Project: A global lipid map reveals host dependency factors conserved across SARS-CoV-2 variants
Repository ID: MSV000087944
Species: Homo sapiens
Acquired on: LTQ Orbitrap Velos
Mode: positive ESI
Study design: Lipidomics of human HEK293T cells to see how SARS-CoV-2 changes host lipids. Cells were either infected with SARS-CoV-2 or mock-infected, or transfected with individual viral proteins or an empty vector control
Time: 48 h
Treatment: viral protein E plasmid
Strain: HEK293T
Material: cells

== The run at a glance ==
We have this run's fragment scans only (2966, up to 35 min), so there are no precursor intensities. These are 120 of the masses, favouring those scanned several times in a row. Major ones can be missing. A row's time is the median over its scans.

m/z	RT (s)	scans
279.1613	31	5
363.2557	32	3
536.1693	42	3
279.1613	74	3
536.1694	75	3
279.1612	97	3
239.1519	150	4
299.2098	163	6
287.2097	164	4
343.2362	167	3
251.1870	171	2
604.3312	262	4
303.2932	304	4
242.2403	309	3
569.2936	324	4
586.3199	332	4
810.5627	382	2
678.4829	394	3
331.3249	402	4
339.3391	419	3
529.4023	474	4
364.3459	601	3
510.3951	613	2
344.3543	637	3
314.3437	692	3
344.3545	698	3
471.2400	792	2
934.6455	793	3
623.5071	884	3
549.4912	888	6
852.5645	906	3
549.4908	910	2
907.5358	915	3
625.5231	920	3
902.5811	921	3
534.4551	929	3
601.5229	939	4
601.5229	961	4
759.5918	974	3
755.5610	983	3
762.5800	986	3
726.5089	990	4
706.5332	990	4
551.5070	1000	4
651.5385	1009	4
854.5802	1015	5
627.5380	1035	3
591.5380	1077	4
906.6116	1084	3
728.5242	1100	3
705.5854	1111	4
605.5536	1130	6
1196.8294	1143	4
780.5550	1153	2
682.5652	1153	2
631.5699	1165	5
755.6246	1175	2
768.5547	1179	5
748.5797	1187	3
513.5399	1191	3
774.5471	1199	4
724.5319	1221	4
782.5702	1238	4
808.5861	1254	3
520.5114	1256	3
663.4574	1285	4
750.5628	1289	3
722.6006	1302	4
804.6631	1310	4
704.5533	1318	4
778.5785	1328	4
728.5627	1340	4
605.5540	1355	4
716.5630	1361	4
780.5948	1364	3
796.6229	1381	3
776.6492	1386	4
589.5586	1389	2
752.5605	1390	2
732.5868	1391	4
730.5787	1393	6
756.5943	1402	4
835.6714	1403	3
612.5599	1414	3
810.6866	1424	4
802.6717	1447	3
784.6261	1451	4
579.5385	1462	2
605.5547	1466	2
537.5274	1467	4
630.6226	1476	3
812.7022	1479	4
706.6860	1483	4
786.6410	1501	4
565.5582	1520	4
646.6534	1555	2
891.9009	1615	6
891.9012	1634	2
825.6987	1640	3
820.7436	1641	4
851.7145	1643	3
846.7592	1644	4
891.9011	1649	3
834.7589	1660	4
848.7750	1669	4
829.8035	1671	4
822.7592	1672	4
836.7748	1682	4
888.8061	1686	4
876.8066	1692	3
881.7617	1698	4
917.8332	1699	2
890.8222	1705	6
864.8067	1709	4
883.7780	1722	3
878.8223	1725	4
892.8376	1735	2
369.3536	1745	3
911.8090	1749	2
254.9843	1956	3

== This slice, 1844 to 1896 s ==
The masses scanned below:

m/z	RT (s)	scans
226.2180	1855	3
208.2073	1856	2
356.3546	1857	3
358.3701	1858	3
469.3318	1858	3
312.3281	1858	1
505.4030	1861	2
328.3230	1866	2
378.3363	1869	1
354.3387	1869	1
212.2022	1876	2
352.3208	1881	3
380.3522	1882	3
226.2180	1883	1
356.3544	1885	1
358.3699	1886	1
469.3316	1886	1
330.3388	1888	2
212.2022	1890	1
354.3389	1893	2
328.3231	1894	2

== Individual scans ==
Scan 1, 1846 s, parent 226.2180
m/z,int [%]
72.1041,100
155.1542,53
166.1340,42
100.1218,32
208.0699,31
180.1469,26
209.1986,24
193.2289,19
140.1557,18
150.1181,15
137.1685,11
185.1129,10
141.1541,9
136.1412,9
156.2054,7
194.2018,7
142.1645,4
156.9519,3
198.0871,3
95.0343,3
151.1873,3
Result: Best ion formula, uncertain: C14H28NO+. A better scan would help confirm this. Some main peaks are unassigned, so the spectrum may be mixed.

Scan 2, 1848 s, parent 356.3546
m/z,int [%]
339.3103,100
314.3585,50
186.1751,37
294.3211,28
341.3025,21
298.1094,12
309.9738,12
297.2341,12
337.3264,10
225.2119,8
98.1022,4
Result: Best ion formula, uncertain: C22H46NO2+.

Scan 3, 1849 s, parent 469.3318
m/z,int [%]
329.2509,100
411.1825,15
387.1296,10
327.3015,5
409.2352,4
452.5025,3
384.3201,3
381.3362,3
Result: Best ion formula, uncertain: C28H46NaO4+. A better scan would help confirm this. Some main peaks are unassigned, so the spectrum may be mixed.

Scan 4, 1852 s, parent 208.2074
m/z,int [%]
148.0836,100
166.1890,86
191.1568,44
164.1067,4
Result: Best ion formula, uncertain: C14H26N+. Some main peaks are unassigned, so the spectrum may be mixed.

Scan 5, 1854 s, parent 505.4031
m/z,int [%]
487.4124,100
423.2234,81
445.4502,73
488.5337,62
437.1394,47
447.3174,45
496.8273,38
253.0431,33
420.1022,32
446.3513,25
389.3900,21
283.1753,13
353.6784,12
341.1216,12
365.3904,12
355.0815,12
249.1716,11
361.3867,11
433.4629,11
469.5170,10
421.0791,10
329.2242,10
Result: Best ion formula, uncertain: C30H53N2O4+. A better scan would help confirm this. Some main peaks are unassigned, so the spectrum may be mixed.

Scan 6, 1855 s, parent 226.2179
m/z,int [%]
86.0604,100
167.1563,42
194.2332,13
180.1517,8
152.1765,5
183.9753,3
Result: Best ion formula, uncertain: C14H28NO+. (p = 0.79).
Peak assignments: 86.0604 = C4H8NO+

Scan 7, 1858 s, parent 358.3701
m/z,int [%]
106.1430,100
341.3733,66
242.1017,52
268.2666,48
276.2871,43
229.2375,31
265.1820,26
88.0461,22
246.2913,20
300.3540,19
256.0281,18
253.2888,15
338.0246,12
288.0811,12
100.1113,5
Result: Best ion formula, uncertain: C22H48NO2+.

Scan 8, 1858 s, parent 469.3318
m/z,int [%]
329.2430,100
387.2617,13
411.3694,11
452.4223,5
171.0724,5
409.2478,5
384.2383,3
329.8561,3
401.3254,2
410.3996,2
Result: Best ion formula, uncertain: C28H46NaO4+. A better scan would help confirm this.

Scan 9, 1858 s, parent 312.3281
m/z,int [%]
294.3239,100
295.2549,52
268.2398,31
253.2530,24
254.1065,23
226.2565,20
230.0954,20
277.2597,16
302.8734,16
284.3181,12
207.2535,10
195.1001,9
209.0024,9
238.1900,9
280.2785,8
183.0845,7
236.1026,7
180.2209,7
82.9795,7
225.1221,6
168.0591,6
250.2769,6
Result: Composition C20H42NO+; not identified further. A better scan would help confirm this. Some main peaks are unassigned, so the spectrum may be mixed.

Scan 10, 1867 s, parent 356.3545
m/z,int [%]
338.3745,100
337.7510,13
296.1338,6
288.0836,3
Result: Composition C22H46NO2+; not identified further. Some main peaks are unassigned, so the spectrum may be mixed.

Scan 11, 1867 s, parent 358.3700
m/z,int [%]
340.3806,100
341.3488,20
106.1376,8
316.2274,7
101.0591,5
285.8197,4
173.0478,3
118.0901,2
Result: Best ion formula, uncertain: C22H48NO2+.

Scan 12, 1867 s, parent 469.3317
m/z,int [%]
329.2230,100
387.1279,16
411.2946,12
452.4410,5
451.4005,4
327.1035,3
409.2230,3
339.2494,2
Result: Best ion formula, uncertain: C28H46NaO4+. A better scan would help confirm this. Some main peaks are unassigned, so the spectrum may be mixed.

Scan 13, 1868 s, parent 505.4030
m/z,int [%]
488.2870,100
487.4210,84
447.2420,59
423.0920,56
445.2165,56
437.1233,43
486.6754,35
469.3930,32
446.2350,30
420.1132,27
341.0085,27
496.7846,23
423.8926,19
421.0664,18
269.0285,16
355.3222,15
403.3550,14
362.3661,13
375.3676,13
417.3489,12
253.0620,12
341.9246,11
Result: Best ion formula, uncertain: C30H53N2O4+. A better scan would help confirm this. Some main peaks are unassigned, so the spectrum may be mixed.

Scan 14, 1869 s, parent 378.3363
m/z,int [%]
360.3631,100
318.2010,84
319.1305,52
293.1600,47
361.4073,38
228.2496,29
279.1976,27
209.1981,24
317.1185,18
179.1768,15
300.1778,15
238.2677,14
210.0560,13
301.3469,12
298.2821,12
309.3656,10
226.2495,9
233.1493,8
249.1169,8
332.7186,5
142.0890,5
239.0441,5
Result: Composition C22H45NNaO2+; not identified further. This ion alone may not settle the call. Some main peaks are unassigned, so the spectrum may be mixed.

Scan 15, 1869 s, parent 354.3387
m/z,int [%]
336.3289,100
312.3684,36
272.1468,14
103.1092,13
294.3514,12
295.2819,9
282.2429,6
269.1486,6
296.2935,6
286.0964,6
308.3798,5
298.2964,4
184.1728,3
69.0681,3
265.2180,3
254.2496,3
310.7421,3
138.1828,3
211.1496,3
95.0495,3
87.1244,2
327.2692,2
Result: Composition C22H44NO2+; not identified further. (p = 0.92).
Peak assignments: 336.3289 = C22H42NO+

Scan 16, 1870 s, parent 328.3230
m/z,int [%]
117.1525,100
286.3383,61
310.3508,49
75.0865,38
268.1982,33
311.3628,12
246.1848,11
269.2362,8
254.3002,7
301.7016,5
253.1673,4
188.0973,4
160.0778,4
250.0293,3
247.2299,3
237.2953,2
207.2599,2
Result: Best ion formula, uncertain: C20H42NO2+. Some main peaks are unassigned, so the spectrum may be mixed.

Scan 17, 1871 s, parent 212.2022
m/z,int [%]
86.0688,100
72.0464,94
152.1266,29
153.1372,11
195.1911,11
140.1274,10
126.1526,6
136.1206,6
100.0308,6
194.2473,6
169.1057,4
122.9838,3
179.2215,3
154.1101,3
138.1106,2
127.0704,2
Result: Best ion formula, uncertain: C13H26NO+. A better scan would help confirm this. Some main peaks are unassigned, so the spectrum may be mixed.

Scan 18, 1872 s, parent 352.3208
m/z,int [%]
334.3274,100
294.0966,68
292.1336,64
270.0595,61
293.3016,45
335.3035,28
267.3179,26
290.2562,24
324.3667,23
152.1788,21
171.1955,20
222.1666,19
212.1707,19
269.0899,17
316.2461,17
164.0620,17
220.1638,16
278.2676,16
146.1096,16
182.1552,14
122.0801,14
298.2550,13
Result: Best ion formula, uncertain: C20H43NNaO2+. This ion alone may not settle the call. Some main peaks are unassigned, so the spectrum may be mixed.

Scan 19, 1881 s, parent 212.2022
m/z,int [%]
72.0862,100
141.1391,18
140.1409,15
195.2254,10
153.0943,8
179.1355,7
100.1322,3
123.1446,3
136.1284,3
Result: Best ion formula, uncertain: C13H26NO+. A better scan would help confirm this. Some main peaks are unassigned, so the spectrum may be mixed.

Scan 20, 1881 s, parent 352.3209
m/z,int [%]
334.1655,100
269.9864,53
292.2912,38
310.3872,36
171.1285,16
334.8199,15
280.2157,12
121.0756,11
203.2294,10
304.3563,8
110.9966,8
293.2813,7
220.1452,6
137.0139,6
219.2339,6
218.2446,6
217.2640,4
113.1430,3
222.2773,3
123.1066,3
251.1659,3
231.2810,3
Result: Composition C20H43NNaO2+; not identified further. This ion alone may not settle the call. Some main peaks are unassigned, so the spectrum may be mixed.

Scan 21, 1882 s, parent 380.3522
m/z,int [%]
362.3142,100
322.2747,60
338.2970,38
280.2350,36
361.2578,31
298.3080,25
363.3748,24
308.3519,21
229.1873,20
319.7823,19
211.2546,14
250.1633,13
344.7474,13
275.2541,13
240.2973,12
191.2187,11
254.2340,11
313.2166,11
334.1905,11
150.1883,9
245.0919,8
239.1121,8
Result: Composition C22H47NNaO2+; not identified further. This ion alone may not settle the call.

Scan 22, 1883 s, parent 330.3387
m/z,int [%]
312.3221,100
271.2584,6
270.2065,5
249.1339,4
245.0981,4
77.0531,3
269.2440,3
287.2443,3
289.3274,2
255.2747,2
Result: Best ion formula, uncertain: C20H44NO2+. Some main peaks are unassigned, so the spectrum may be mixed.

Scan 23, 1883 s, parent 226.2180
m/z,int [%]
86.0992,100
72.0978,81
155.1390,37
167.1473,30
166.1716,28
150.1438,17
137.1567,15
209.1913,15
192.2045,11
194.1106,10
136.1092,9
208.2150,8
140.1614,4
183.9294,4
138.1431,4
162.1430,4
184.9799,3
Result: Best ion formula, uncertain: C14H28NO+. A better scan would help confirm this. Some main peaks are unassigned, so the spectrum may be mixed.

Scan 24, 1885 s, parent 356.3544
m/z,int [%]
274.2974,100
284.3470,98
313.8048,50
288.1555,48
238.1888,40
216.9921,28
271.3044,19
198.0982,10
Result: Composition C22H46NO2+; not identified further. Some main peaks are unassigned, so the spectrum may be mixed.

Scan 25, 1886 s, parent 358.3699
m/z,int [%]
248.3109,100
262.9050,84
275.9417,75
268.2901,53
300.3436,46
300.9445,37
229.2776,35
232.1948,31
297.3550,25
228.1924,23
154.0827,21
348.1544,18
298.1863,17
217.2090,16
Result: Composition C22H48NO2+; not identified further.

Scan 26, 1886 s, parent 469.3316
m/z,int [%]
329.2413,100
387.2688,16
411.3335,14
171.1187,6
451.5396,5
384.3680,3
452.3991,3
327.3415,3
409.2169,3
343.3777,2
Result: Best ion formula, uncertain: C28H46NaO4+. A better scan would help confirm this. Some main peaks are unassigned, so the spectrum may be mixed.

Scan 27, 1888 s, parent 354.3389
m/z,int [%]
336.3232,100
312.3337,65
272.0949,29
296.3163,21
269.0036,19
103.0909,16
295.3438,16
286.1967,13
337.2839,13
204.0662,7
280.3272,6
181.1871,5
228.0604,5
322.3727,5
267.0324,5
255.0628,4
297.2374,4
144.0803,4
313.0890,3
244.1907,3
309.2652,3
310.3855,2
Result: Best ion formula, uncertain: C22H44NO2+. A better scan would help confirm this. Some main peaks are unassigned, so the spectrum may be mixed.

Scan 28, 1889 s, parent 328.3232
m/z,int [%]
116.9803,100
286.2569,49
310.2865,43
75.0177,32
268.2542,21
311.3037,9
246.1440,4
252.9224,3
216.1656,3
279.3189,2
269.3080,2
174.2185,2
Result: Best ion formula, uncertain: C20H42NO2+. Some main peaks are unassigned, so the spectrum may be mixed.

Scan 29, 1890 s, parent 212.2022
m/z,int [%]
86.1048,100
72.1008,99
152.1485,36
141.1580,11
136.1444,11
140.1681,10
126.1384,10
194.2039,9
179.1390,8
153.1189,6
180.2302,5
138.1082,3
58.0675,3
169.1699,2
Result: Composition C13H26NO+; not identified further. A better scan would help confirm this. Some main peaks are unassigned, so the spectrum may be mixed.

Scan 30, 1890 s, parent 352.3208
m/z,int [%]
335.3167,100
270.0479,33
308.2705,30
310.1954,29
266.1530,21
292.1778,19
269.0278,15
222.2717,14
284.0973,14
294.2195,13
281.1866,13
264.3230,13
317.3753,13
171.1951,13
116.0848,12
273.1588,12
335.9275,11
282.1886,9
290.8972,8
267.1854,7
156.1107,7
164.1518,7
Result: Best ion formula, uncertain: C20H43NNaO2+. This ion alone may not settle the call. Some main peaks are unassigned, so the spectrum may be mixed.

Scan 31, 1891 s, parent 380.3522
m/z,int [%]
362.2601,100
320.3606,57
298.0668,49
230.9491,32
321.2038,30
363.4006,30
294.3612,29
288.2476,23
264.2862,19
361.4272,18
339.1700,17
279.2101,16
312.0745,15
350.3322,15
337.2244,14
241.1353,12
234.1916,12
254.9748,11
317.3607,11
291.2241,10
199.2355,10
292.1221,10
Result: Best ion formula, uncertain: C22H47NNaO2+. This ion alone may not settle the call.

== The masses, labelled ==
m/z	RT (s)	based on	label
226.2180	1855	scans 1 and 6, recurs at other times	tentatively C14H28NO+ (the spectrum may be mixed) (perhaps background, or a peak's tail)
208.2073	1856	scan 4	tentatively C14H26N+ (the spectrum may be mixed)
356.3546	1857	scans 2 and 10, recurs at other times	tentatively C22H46NO2+ (perhaps background, or a peak's tail)
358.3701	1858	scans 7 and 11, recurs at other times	tentatively C22H48NO2+ (perhaps background, or a peak's tail)
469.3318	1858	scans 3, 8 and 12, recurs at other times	tentatively C28H46NaO4+ (the spectrum may be mixed) (perhaps background, or a peak's tail)
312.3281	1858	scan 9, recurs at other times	probably C20H42NO+ (the spectrum may be mixed) (perhaps background, or a peak's tail)
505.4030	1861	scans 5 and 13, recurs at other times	tentatively C30H53N2O4+ (the spectrum may be mixed) (perhaps background, or a peak's tail)
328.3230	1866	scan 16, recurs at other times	tentatively C20H42NO2+ (the spectrum may be mixed) (perhaps background, or a peak's tail)
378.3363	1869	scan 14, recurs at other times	probably C22H45NNaO2+ (the spectrum may be mixed) (perhaps background, or a peak's tail)
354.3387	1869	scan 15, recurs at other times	C22H44NO2+ (perhaps background, or a peak's tail)
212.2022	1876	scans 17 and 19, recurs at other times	tentatively C13H26NO+ (the spectrum may be mixed) (perhaps background, or a peak's tail)
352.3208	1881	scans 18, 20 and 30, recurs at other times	tentatively C20H43NNaO2+ (the spectrum may be mixed) (perhaps background, or a peak's tail)
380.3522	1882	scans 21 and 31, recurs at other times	probably C22H47NNaO2+ (perhaps background, or a peak's tail)
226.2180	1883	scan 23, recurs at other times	tentatively C14H28NO+ (the spectrum may be mixed) (perhaps background, or a peak's tail)
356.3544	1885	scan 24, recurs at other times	probably C22H46NO2+ (the spectrum may be mixed) (perhaps background, or a peak's tail)
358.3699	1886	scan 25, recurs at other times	probably C22H48NO2+ (perhaps background, or a peak's tail)
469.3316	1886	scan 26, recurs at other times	tentatively C28H46NaO4+ (the spectrum may be mixed) (perhaps background, or a peak's tail)
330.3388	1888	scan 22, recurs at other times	tentatively C20H44NO2+ (the spectrum may be mixed) (perhaps background, or a peak's tail)
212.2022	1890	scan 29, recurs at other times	probably C13H26NO+ (the spectrum may be mixed) (perhaps background, or a peak's tail)
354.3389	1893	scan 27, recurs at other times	tentatively C22H44NO2+ (the spectrum may be mixed) (perhaps background, or a peak's tail)
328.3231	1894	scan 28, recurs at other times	tentatively C20H42NO2+ (the spectrum may be mixed) (perhaps background, or a peak's tail)